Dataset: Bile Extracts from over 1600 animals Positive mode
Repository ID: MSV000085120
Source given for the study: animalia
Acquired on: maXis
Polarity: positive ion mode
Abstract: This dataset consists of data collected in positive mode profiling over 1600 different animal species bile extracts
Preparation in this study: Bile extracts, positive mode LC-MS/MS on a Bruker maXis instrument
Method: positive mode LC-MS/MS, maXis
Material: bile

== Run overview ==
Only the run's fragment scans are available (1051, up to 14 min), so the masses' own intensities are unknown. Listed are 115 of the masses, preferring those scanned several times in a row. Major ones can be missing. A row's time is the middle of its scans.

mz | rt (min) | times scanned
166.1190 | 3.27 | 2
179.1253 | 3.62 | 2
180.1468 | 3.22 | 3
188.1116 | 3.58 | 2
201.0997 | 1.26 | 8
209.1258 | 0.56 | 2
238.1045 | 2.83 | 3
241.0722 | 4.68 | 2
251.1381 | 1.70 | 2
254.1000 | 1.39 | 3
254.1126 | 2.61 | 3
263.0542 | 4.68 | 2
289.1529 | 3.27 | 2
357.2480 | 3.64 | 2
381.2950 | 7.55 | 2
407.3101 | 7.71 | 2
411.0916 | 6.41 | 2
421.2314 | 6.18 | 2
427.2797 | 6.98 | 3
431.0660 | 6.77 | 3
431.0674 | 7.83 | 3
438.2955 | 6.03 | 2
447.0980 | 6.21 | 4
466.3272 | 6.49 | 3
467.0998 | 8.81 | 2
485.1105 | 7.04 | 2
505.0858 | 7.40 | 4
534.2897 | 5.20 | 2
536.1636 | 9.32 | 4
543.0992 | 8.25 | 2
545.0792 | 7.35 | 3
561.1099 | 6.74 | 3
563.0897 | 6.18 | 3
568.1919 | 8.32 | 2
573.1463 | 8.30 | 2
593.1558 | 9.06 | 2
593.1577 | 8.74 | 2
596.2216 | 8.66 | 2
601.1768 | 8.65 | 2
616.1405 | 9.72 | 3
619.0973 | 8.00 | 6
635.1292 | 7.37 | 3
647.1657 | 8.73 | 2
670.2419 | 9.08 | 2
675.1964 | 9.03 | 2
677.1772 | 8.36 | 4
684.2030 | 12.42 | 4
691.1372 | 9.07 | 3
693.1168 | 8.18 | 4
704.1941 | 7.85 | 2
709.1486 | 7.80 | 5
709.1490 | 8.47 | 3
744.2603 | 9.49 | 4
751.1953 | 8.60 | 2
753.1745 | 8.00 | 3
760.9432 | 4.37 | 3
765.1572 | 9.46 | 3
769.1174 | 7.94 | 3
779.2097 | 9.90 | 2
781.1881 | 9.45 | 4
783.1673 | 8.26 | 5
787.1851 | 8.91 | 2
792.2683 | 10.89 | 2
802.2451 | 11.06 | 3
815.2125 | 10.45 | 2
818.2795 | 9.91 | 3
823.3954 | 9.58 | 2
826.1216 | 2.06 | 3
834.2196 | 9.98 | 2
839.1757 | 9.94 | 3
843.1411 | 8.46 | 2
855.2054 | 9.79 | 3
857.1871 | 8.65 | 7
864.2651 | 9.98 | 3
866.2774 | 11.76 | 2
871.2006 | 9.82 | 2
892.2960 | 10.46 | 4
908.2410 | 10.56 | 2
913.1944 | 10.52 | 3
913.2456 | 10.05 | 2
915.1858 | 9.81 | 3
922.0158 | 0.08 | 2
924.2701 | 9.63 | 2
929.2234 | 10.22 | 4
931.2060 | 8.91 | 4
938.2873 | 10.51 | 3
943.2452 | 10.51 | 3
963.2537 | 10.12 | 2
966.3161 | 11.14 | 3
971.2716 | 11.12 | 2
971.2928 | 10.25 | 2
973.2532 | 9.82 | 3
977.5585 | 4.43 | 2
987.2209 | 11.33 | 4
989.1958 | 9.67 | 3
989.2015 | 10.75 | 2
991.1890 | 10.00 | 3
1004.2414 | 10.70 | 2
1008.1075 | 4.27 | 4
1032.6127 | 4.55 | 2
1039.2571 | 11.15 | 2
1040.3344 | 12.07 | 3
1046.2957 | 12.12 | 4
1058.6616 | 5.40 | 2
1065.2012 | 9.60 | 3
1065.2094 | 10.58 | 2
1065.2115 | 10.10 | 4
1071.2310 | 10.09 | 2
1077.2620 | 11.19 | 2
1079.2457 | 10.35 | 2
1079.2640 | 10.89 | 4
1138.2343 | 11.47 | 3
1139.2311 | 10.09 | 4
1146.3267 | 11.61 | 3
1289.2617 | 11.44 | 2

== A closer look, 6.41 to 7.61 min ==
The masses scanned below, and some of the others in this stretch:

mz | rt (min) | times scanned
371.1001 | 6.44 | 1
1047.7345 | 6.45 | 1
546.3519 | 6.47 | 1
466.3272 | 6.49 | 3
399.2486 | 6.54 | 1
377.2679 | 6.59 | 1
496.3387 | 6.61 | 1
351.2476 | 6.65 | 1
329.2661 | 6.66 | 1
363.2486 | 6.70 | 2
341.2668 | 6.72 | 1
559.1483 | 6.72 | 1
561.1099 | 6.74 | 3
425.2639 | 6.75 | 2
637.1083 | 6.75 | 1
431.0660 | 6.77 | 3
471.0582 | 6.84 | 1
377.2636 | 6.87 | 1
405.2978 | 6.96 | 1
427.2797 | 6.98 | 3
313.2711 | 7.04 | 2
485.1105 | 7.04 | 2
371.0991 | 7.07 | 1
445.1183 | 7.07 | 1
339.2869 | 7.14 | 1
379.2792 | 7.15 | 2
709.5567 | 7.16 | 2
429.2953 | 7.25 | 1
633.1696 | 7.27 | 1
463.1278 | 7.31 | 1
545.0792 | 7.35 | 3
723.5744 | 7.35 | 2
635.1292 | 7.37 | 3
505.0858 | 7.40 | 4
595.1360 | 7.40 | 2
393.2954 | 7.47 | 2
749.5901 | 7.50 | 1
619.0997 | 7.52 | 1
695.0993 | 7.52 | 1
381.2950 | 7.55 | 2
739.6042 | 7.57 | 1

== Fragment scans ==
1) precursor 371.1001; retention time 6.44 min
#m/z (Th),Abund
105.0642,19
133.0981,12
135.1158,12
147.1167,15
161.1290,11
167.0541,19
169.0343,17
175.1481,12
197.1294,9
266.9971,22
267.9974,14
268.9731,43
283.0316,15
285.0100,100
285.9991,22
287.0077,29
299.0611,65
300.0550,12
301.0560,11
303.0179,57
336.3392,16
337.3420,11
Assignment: Reads as siloxane background ion. This scan alone may not settle the call.

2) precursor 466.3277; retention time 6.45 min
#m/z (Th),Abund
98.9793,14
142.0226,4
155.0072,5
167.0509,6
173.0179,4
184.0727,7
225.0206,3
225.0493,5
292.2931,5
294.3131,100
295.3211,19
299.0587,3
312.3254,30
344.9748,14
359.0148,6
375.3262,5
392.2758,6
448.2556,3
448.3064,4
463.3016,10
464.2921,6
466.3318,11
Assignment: C23H49NO6P+; most likely C23H48NO6P as [M+H]+. No structure assigned. Class: Glycerophospholipids.

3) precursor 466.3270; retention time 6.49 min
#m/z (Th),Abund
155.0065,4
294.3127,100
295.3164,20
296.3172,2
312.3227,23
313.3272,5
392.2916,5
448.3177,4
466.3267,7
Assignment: C23H49NO6P+; most likely C23H48NO6P as [M+H]+. No structure assigned. Class: Glycerophospholipids.
Chance of each structure for C23H48NO6P [M+H]+: CCCCCCCCC=CCCCCCCCCNCCOP(=O)(O)OCC(O)CO (in silico) (9%) | not listed (91%)

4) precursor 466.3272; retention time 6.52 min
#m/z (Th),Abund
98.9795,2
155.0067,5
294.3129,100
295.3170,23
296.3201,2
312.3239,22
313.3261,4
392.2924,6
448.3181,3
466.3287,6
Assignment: C23H49NO6P+; most likely C23H48NO6P as [M+H]+. No structure assigned. Class: Glycerophospholipids.
Chance of each structure for C23H48NO6P [M+H]+: CCCCCCCCC=CCCCCCCCCNCCOP(=O)(O)OCC(O)CO (in silico) (9%) | not listed (91%)

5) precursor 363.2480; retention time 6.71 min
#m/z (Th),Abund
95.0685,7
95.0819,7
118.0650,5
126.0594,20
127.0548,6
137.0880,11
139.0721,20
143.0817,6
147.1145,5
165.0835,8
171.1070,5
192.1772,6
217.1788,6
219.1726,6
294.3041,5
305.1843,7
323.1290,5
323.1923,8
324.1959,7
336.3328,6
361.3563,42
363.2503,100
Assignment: By mass alone: 118.0650 C8H8N+.

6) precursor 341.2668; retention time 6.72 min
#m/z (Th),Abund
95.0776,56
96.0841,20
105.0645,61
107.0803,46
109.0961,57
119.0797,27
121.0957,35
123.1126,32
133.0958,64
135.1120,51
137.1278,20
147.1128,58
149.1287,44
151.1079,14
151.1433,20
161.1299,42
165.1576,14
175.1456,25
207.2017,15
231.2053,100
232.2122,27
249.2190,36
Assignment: Best ion formula, uncertain: C20H37O4+. Much of the strong signal is not assigned to this ion.

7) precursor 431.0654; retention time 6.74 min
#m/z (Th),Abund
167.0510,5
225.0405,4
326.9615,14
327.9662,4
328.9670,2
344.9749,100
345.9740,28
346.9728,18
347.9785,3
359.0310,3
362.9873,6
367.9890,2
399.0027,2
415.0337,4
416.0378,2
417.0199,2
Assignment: Reads as inorganic or metal-containing ion.

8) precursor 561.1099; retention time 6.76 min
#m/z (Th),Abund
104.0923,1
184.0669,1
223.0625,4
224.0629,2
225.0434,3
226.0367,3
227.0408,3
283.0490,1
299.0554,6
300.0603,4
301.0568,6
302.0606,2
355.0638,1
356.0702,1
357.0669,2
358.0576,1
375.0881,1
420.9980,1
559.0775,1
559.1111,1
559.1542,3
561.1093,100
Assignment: Candidate ion formulas, none certain: C32H21N2O6S+, score 0.10.

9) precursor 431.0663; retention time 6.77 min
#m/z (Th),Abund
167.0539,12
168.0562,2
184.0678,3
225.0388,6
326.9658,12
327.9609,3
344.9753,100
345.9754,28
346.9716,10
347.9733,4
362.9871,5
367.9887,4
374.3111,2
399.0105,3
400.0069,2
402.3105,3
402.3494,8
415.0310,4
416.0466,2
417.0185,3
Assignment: Reads as inorganic or metal-containing ion.

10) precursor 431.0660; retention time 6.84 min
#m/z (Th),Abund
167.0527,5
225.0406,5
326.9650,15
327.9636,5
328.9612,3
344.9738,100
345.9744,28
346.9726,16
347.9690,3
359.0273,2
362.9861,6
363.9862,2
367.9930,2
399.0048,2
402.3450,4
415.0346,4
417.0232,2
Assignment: Reads as inorganic or metal-containing ion.

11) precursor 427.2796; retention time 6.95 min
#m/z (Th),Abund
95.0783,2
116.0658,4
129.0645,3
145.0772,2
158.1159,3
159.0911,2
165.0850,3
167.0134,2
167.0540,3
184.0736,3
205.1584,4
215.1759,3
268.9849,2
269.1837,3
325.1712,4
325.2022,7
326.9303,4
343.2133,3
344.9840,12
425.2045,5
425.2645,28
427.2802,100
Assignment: Best ion formula, uncertain: C25H40NaO4+. This ion alone may not settle the call.

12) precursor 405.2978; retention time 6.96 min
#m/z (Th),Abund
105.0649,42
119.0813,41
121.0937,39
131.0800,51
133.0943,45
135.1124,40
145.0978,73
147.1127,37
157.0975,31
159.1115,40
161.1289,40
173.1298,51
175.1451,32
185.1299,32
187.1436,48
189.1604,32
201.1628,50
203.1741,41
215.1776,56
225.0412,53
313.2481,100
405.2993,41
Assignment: The ion is C25H41O4+. This scan alone may not settle the call. Much of the strong signal is not assigned to this ion.

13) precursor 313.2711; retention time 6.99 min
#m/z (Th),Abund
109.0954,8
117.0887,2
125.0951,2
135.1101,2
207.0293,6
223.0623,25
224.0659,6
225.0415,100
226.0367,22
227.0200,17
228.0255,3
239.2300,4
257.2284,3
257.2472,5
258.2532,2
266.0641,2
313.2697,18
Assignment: Reads as siloxane background ion.

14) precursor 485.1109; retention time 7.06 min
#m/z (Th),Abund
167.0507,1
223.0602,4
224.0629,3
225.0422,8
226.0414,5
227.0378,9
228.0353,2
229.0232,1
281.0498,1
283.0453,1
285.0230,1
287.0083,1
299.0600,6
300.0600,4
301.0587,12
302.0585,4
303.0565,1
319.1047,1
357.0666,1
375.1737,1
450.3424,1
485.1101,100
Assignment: Reads as siloxane background ion.

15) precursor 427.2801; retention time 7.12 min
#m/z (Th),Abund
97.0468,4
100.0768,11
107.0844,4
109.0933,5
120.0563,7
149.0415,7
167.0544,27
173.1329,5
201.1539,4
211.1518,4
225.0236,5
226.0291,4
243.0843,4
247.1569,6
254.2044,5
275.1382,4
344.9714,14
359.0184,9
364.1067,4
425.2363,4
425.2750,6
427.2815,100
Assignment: Best ion formula, uncertain: C25H40NaO4+. This ion alone may not settle the call.

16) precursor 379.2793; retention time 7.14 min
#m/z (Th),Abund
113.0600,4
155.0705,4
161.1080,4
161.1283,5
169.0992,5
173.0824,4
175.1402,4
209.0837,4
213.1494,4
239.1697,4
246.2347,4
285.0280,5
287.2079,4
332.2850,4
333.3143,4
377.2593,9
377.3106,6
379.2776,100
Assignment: Best ion formula, uncertain: C21H40NaO4+. This ion alone may not settle the call.

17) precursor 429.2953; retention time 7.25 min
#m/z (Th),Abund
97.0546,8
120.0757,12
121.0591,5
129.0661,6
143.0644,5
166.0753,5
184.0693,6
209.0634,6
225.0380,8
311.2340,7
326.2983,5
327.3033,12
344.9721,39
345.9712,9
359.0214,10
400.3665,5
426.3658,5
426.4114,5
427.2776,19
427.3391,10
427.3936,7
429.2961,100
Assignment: The ion is C25H42NaO4+. This ion alone may not settle the call.

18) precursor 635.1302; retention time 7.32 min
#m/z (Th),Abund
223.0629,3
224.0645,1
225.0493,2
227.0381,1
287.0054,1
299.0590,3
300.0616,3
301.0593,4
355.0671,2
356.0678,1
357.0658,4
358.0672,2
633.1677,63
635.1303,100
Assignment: Reads as siloxane background ion. This scan alone may not settle the call.

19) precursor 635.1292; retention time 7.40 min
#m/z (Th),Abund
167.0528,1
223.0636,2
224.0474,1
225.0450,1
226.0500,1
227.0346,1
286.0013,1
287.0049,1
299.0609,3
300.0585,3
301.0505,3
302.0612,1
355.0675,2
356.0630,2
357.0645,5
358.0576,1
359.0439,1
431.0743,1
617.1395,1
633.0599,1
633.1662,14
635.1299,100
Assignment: Reads as siloxane background ion. This scan alone may not settle the call.

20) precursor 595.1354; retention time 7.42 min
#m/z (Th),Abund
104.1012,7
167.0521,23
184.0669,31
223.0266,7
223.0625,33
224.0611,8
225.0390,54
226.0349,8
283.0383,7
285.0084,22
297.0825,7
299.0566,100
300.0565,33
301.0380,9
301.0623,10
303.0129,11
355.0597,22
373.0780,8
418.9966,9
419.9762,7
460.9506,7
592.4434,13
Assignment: Reads as siloxane background ion. This scan alone may not settle the call.

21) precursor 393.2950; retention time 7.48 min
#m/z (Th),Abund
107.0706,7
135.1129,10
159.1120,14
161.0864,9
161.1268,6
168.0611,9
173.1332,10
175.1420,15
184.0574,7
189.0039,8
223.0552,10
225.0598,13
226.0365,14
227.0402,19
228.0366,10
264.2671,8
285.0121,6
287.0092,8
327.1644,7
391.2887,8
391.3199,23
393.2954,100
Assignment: No annotation.

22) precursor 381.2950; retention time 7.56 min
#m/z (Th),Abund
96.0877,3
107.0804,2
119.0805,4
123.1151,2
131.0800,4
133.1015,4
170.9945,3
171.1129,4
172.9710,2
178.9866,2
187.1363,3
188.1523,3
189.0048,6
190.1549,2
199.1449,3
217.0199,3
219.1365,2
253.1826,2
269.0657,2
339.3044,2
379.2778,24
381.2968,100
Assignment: Best ion formula, uncertain: C21H42NaO4+. This ion alone may not settle the call.

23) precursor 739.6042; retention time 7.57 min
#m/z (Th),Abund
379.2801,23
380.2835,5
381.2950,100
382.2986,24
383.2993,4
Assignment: The ion is C42H84NaO8+.

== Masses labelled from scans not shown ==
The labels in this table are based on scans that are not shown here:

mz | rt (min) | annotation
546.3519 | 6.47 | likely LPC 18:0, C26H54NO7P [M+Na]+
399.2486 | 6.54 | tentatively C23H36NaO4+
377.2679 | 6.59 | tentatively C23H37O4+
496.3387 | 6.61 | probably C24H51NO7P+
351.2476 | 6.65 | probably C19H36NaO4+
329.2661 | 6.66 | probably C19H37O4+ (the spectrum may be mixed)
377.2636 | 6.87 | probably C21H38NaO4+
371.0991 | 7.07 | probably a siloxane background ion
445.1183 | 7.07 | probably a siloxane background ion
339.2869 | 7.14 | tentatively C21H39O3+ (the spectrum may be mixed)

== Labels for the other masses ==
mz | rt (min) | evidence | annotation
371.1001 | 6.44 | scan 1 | probably a siloxane background ion
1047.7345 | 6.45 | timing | probably [2M+H]+ of the molecule that gives 546.3519 (likely LPC 18:0)
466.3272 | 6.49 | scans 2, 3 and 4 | probably C23H48NO6P [M+H]+
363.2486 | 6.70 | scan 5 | not assigned
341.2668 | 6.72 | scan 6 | tentatively C20H37O4+ (the spectrum may be mixed)
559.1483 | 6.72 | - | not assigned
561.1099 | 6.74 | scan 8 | not assigned
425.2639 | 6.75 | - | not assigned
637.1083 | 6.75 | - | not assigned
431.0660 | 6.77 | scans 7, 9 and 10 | probably an inorganic or metal-containing ion
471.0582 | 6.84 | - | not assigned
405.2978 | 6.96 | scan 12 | probably C25H41O4+ (the spectrum may be mixed)
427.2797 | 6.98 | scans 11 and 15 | tentatively C25H40NaO4+
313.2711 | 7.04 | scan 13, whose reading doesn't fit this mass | not assigned
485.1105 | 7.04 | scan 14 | probably a siloxane background ion
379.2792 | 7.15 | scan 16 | tentatively C21H40NaO4+
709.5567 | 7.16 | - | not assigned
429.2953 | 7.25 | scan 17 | probably C25H42NaO4+
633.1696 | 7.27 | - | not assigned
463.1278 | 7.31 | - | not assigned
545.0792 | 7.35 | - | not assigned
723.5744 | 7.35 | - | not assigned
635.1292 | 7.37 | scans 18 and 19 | probably a siloxane background ion
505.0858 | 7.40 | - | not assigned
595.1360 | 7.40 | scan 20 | probably a siloxane background ion
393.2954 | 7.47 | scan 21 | not assigned
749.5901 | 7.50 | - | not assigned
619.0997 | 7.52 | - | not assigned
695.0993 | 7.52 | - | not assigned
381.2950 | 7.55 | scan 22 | tentatively C21H42NaO4+
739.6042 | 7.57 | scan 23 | C42H84NaO8+

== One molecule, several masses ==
- At 6.47 min, 2 masses probably come from one molecule, likely LPC 18:0 (C26H54NO7P): 546.3519 [M+Na]+ and 1047.7345 [2M+H]+.